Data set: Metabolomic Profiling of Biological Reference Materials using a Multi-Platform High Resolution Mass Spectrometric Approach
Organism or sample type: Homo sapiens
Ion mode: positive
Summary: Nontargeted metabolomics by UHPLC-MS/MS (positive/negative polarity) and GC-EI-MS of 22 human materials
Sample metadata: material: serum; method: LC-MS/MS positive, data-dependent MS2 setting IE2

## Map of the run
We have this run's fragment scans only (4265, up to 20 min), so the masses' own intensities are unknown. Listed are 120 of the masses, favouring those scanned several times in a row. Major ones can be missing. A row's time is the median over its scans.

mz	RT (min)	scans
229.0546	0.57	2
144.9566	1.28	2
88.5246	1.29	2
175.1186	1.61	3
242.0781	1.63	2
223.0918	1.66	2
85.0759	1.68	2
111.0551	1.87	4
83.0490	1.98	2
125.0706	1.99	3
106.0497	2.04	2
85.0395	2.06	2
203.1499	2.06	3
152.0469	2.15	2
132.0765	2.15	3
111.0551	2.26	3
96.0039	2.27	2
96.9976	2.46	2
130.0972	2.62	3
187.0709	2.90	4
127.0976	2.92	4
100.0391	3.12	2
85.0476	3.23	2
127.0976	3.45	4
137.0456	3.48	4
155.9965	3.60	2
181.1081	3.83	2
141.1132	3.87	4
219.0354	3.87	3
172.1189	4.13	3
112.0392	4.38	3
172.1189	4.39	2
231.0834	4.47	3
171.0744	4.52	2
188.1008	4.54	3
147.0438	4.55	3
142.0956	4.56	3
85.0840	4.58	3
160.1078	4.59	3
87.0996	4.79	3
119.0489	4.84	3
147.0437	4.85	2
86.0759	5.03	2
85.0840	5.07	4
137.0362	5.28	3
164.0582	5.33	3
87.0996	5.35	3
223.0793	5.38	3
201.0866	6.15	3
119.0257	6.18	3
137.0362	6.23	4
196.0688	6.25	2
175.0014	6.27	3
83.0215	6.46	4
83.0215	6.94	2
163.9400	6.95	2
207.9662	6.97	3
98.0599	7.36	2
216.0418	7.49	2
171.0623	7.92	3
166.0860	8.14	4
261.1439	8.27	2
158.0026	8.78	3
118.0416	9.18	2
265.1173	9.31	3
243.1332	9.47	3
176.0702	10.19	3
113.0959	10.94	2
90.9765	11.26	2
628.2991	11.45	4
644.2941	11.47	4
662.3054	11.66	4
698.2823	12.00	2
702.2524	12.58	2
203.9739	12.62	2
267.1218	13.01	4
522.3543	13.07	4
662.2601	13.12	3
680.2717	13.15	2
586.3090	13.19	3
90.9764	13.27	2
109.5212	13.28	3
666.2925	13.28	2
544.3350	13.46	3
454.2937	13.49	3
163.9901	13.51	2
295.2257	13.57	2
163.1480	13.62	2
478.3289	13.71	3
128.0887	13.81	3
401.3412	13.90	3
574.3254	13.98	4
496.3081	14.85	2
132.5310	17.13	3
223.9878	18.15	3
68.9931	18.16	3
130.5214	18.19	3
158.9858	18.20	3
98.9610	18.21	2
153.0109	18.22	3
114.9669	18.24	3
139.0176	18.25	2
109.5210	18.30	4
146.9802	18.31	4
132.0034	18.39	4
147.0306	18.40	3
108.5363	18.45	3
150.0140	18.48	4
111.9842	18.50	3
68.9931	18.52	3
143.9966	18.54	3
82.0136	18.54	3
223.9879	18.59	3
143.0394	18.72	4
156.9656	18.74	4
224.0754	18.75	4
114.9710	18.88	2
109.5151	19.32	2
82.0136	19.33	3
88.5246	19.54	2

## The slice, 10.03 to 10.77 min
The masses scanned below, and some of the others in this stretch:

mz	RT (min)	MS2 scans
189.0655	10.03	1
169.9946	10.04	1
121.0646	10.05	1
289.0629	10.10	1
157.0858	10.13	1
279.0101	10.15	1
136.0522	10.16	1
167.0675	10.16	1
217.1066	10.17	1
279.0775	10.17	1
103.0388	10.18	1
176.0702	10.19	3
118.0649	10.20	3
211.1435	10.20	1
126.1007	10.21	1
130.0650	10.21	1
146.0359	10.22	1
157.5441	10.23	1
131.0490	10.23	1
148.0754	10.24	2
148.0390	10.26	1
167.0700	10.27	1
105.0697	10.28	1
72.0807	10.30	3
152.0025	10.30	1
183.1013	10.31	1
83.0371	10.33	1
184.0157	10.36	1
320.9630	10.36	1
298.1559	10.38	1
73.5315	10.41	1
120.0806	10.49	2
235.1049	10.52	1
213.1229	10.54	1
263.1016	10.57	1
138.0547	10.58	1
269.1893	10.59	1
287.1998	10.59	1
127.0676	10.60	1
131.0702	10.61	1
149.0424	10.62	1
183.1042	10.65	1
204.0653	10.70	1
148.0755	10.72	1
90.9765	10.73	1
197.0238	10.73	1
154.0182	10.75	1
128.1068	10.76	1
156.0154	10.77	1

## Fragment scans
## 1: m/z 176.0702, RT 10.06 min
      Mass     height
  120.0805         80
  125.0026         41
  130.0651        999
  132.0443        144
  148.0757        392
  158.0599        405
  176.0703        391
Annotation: C10H10NO2+; most likely C10H9NO2 as [M+H]+. No structure assigned. (p = 0.94).
Peaks:
- 120.0805: C8H10N+
- 130.0651: C9H8N+
- 132.0443: C8H6NO+
- 148.0757: C9H10NO+
- 158.0599: C10H8NO+
- 176.0703: C10H10NO2+ (precursor)

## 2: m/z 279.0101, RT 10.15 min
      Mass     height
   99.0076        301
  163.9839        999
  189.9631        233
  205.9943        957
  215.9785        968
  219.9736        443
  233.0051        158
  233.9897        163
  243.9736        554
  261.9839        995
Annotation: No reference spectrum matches. No confident formula. Losses from the precursor: NH3 to 261.9839, H2O + NH3 to 243.9736, CH3NO to 233.9897, CH2O2 to 233.0051. Low-mass fragments fit 99.0076 C4H3O3+.

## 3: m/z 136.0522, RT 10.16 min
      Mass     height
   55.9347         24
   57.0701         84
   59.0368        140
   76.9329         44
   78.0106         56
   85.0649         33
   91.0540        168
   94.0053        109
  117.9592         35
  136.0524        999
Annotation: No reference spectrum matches. No confident formula. Losses from the precursor: C3H6 to 94.0053. Low-mass fragments fit 91.0540 C7H7+, 85.0649 C5H9O+, 57.0701 C4H9+. Commonly read as 91.0540 (benzyl or tropylium), though other structures fit.

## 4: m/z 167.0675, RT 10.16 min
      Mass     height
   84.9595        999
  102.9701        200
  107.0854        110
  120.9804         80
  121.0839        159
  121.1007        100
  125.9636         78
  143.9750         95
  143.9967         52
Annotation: Reads as inorganic or metal-containing ion. (p = 0.80)

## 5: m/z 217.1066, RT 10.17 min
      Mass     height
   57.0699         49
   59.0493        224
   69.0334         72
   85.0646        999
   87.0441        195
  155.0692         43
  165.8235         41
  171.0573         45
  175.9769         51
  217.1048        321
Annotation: Best ion formula, uncertain: C10H17O5+. (p = 0.65).
Peaks:
- 57.0699: C4H9+
- 59.0493: C3H7O+
- 69.0334: C4H5O+
- 85.0646: C5H9O+
- 87.0441: C4H7O2+
- 155.0692: C8H11O3+
- 217.1048: C10H17O5+ (precursor)

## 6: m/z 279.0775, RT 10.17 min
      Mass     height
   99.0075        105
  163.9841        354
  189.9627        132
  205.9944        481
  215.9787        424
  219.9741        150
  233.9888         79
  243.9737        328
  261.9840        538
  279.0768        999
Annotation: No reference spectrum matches. No confident formula. Low-mass fragments fit 99.0075 C4H3O3+.

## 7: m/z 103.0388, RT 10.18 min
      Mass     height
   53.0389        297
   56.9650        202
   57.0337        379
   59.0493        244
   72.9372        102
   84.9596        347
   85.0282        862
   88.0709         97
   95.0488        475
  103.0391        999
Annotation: C4H7O3+; most likely C4H6O3 as [M+H]+. No structure assigned.

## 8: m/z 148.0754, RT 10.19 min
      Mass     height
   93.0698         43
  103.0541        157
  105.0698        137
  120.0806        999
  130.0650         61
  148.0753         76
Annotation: The ion is C9H10NO+. (p = 1.00).
Peaks:
- 93.0698: C7H9+
- 103.0541: C8H7+
- 105.0698: C8H9+
- 120.0806: C8H10N+
- 130.0650: C9H8N+
- 148.0753: C9H10NO+ (precursor)

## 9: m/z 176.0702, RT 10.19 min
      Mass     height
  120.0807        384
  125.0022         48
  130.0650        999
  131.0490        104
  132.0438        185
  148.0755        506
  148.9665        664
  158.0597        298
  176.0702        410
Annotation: The ion is C10H10NO2+. (p = 1.00).
Peaks:
- 120.0807: C8H10N+
- 130.0650: C9H8N+
- 131.0490: C9H7O+
- 132.0438: C8H6NO+
- 148.0755: C9H10NO+
- 158.0597: C10H8NO+
- 176.0702: C10H10NO2+ (precursor)

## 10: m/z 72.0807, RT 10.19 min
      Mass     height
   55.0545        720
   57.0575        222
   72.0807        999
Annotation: The ion is C4H10N+. (p = 1.00).
Peaks:
- 55.0545: C4H7+
- 72.0807: C4H10N+ (precursor)

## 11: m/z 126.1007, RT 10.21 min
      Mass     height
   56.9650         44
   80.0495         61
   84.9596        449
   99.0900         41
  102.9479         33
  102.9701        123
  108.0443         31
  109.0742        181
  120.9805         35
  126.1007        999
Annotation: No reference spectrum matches. No confident formula. Losses from the precursor: NH3 to 109.0742. Low-mass fragments fit 80.0495 C5H6N+.

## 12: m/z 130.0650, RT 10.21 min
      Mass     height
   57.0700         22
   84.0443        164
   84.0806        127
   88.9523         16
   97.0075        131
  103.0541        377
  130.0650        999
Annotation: The ion is C9H8N+.

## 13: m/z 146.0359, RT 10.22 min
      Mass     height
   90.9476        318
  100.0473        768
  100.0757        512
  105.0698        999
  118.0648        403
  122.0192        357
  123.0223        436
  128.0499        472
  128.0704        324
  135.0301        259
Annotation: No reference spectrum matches. No confident formula.

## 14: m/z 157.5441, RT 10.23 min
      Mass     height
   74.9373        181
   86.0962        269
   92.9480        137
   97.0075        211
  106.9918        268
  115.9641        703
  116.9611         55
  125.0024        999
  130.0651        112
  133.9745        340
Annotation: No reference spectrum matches. No confident formula.

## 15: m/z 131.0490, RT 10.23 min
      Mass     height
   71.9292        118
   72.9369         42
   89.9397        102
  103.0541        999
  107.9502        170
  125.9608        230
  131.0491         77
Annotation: Neutral formula C9H8O2 ([M+H-H2O]+); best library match Cinnamic acid, SMILES O=C(O)C=Cc1ccccc1.
Peaks:
- 103.0541: C8H7+
- 131.0491: C9H7O+ (precursor)

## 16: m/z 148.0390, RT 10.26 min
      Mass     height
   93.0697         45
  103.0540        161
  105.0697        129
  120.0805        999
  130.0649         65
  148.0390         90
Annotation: Best ion formula, uncertain: C8H6NO2+. Much of the strong signal is not assigned to this ion.

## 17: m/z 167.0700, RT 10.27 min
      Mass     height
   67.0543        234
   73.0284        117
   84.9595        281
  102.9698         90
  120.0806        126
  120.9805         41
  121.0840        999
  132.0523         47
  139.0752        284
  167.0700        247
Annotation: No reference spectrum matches. No confident formula. Losses from the precursor: CO to 139.0752. Low-mass fragments fit 73.0284 C3H5O2+, 67.0543 C5H7+.

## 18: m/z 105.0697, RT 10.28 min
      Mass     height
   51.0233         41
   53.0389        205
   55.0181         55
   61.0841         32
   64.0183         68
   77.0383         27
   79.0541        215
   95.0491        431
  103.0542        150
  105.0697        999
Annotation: The ion is C8H9+.

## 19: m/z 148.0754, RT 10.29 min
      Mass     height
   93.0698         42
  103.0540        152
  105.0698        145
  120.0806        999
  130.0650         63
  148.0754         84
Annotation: The ion is C9H10NO+. (p = 1.00).
Peaks:
- 93.0698: C7H9+
- 103.0540: C8H7+
- 105.0698: C8H9+
- 120.0806: C8H10N+
- 130.0650: C9H8N+
- 148.0754: C9H10NO+ (precursor)

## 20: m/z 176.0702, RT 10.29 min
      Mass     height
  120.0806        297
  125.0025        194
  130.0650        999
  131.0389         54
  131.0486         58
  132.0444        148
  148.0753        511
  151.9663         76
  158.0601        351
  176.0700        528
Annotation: C10H10NO2+; most likely C10H9NO2 as [M+H]+. No structure assigned. (p = 0.91).
Peaks:
- 120.0806: C8H10N+
- 130.0650: C9H8N+
- 131.0486: C9H7O+
- 132.0444: C8H6NO+
- 148.0753: C9H10NO+
- 158.0601: C10H8NO+
- 176.0700: C10H10NO2+ (precursor)

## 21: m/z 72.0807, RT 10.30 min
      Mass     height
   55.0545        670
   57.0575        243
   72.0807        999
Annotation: C4H10N+; most likely C4H9N as [M+H]+. No structure assigned. (p = 0.92).
Chance of each structure:
- Pyrrolidine, C1CCNC1 as [M+H]+: 38%
- 1-amino-2-methylpropan-2-ol, CC(C)(O)CN as [M+H-H2O]+: 5%
- other: 57%
Peaks:
- 55.0545: C4H7+
- 72.0807: C4H10N+ (precursor)

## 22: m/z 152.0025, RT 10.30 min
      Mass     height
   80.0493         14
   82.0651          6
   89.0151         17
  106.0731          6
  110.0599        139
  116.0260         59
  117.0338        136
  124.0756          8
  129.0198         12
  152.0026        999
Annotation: Best ion formula, uncertain: C5H8Cl2N+. (p = 0.51).
Chance of each structure for C5H7Cl2N [M+H]+:
- ClC1=C(Cl)NCCC1 (in silico): 10%
- other: 90%
Peaks:
- 82.0651: C5H8N+
- 89.0151: C4H6Cl+
- 116.0260: C5H7ClN+
- 152.0026: C5H8Cl2N+ (precursor)

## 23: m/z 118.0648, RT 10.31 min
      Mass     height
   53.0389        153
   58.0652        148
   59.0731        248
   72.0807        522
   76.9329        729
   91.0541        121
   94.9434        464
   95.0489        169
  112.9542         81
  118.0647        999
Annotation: The ion is C8H8N+.

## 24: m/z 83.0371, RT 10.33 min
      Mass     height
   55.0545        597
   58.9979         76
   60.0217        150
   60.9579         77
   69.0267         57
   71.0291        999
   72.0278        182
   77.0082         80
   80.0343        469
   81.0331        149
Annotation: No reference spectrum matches. No confident formula.

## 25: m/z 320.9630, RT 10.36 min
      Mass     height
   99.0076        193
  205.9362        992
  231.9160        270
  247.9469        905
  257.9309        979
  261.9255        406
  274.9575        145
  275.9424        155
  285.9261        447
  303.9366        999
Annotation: C10H11BrClN2O3+; most likely C10H10BrClN2O3 as [M+H]+. No structure assigned. (p = 0.98).
Peaks:
- 99.0076: C4H3O3+
- 205.9362: C6H6BrClN+
- 231.9160: C7H4BrClNO+
- 247.9469: C8H8BrClNO+
- 257.9309: C9H6BrClNO+
- 261.9255: C8H6BrClNO2+
- 274.9575: C9H9BrClN2O+
- 275.9424: C9H8BrClNO2+
- 285.9261: C10H6BrClNO2+
- 303.9366: C10H8BrClNO3+

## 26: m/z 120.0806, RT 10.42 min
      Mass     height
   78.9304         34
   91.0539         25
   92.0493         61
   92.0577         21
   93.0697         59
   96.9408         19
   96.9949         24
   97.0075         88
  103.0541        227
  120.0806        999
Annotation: The ion is C8H10N+. (p = 1.00).
Peaks:
- 91.0539: C7H7+
- 92.0493: C6H6N+
- 93.0697: C7H9+
- 103.0541: C8H7+
- 120.0806: C8H10N+ (precursor)

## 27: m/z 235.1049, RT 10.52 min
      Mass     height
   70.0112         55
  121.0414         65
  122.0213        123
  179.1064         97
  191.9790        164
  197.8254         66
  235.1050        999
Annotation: Best ion formula, uncertain: C10H16N2NaO3+. A better scan would help confirm this.

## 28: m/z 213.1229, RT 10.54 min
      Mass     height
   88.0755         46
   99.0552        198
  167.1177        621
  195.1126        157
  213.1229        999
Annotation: C10H17N2O3+; most likely C10H16N2O3 as [M+H]+. No structure assigned. (p = 0.95).
Peaks:
- 88.0755: C4H10NO+
- 99.0552: C4H7N2O+
- 167.1177: C9H15N2O+
- 195.1126: C10H15N2O2+
- 213.1229: C10H17N2O3+ (precursor)

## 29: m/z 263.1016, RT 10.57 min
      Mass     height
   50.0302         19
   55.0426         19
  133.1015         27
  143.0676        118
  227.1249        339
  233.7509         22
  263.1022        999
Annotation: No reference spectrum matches. No confident formula. Losses from the precursor: HCl to 227.1249. Low-mass fragments fit 133.1015 C10H13+.

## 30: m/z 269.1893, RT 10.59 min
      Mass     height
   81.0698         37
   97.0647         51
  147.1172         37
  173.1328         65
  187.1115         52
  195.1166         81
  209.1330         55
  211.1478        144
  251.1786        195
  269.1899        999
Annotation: The ion is C19H25O+. (p = 1.00).
Peaks:
- 81.0698: C6H9+
- 97.0647: C6H9O+
- 147.1172: C11H15+
- 173.1328: C13H17+
- 187.1115: C13H15O+
- 195.1166: C15H15+
- 209.1330: C16H17+
- 211.1478: C16H19+
- 251.1786: C19H23+
- 269.1899: C19H25O+ (precursor)

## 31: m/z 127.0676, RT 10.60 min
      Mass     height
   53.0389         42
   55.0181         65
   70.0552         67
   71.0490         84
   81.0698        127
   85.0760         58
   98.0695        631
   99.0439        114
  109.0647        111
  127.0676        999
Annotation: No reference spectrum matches. No confident formula.

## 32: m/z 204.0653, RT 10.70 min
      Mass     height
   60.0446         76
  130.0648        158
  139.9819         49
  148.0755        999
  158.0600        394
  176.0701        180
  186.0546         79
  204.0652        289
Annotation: C11H10NO3+; most likely C11H9NO3 as [M+H]+. No structure assigned. (p = 0.80).
Chance of each structure for C11H9NO3 [M+H]+:
- Indole-3-pyrubate, O=C(O)C(=O)Cc1c[nH]c2ccccc12: 18%
- other: 82%
Peaks:
- 130.0648: C9H8N+
- 148.0755: C9H10NO+
- 158.0600: C10H8NO+
- 176.0701: C10H10NO2+
- 186.0546: C11H8NO2+
- 204.0652: C11H10NO3+ (precursor)

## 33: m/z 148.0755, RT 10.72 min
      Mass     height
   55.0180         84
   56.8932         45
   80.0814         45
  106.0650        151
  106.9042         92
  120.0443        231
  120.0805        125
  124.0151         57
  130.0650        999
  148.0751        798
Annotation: C9H10NO+; most likely C9H9NO as [M+H]+. No structure assigned. (p = 0.73).
Peaks:
- 55.0180: C3H3O+
- 106.0650: C7H8N+
- 120.0443: C7H6NO+
- 120.0805: C8H10N+
- 130.0650: C9H8N+
- 148.0751: C9H10NO+ (precursor)

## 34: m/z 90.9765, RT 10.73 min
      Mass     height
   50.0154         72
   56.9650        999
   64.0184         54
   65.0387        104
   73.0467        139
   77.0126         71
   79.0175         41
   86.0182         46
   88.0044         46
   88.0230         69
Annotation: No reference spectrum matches. No confident formula.

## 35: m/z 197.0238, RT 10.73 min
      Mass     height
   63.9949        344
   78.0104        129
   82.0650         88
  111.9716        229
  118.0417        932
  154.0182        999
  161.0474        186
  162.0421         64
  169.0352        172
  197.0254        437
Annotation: C6H11Cl2N2O+; most likely C6H10Cl2N2O as [M+H]+. No structure assigned. (p = 0.88).
Peaks:
- 63.9949: CH3ClN+
- 78.0104: C2H5ClN+
- 82.0650: C5H8N+
- 111.9716: C2H4Cl2N+
- 118.0417: C5H9ClN+
- 154.0182: C5H10Cl2N+
- 161.0474: C6H10ClN2O+
- 197.0254: C6H11Cl2N2O+ (precursor)

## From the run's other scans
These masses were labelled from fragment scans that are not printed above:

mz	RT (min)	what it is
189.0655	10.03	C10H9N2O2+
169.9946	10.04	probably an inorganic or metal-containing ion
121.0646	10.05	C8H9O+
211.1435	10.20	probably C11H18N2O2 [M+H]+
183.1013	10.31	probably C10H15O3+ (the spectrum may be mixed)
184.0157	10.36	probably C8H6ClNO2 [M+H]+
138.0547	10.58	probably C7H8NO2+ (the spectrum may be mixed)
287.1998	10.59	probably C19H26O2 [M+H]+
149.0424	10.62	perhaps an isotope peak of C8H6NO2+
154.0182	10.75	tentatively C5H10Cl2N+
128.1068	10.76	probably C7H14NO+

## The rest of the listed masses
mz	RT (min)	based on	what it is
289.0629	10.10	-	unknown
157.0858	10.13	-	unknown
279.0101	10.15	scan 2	unknown
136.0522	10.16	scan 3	unknown
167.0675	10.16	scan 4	probably an inorganic or metal-containing ion
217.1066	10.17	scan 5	tentatively C10H17O5+
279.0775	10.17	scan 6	unknown
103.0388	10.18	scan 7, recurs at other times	probably C4H6O3 [M+H]+ (perhaps background, or a peak's tail)
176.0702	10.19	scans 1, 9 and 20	probably C10H9NO2 [M+H]+
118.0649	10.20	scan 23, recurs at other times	probably C8H8N+ (perhaps background, or a peak's tail)
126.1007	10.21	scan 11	unknown
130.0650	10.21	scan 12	probably C9H8N+
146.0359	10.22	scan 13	unknown
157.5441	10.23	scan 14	unknown
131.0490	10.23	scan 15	putatively Cinnamic acid, C9H8O2 [M+H-H2O]+
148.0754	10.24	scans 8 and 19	C9H10NO+
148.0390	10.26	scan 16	tentatively C8H6NO2+ (the spectrum may be mixed)
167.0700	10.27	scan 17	unknown
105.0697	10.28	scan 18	probably C8H9+
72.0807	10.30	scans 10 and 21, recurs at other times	probably C4H9N [M+H]+ (perhaps background, or a peak's tail)
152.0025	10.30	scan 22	tentatively C5H8Cl2N+
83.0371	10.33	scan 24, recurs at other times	unknown (perhaps background, or a peak's tail)
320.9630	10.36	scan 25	probably C10H10BrClN2O3 [M+H]+
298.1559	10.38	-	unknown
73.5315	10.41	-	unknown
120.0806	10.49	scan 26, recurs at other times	C8H10N+ (perhaps background, or a peak's tail)
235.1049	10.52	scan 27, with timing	probably [M+Na]+ of the molecule that gives 213.1229 (C10H16N2O3)
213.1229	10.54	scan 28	probably C10H16N2O3 [M+H]+
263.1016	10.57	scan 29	unknown
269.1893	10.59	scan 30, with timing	probably [M+H-H2O]+ of the molecule that gives 287.1998 (C19H26O2)
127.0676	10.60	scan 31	unknown
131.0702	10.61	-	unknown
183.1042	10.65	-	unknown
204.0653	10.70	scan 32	probably C11H9NO3 [M+H]+
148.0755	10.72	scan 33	probably C9H9NO [M+H]+
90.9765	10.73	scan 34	unknown
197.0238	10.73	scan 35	probably C6H10Cl2N2O [M+H]+
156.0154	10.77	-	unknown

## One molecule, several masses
- At 10.54 min, 2 masses probably come from one molecule, C10H16N2O3: 213.1229 [M+H]+ and 235.1049 [M+Na]+.
- At 10.59 min, 2 masses probably come from one molecule, C19H26O2: 287.1998 [M+H]+ and 269.1893 [M+H-H2O]+.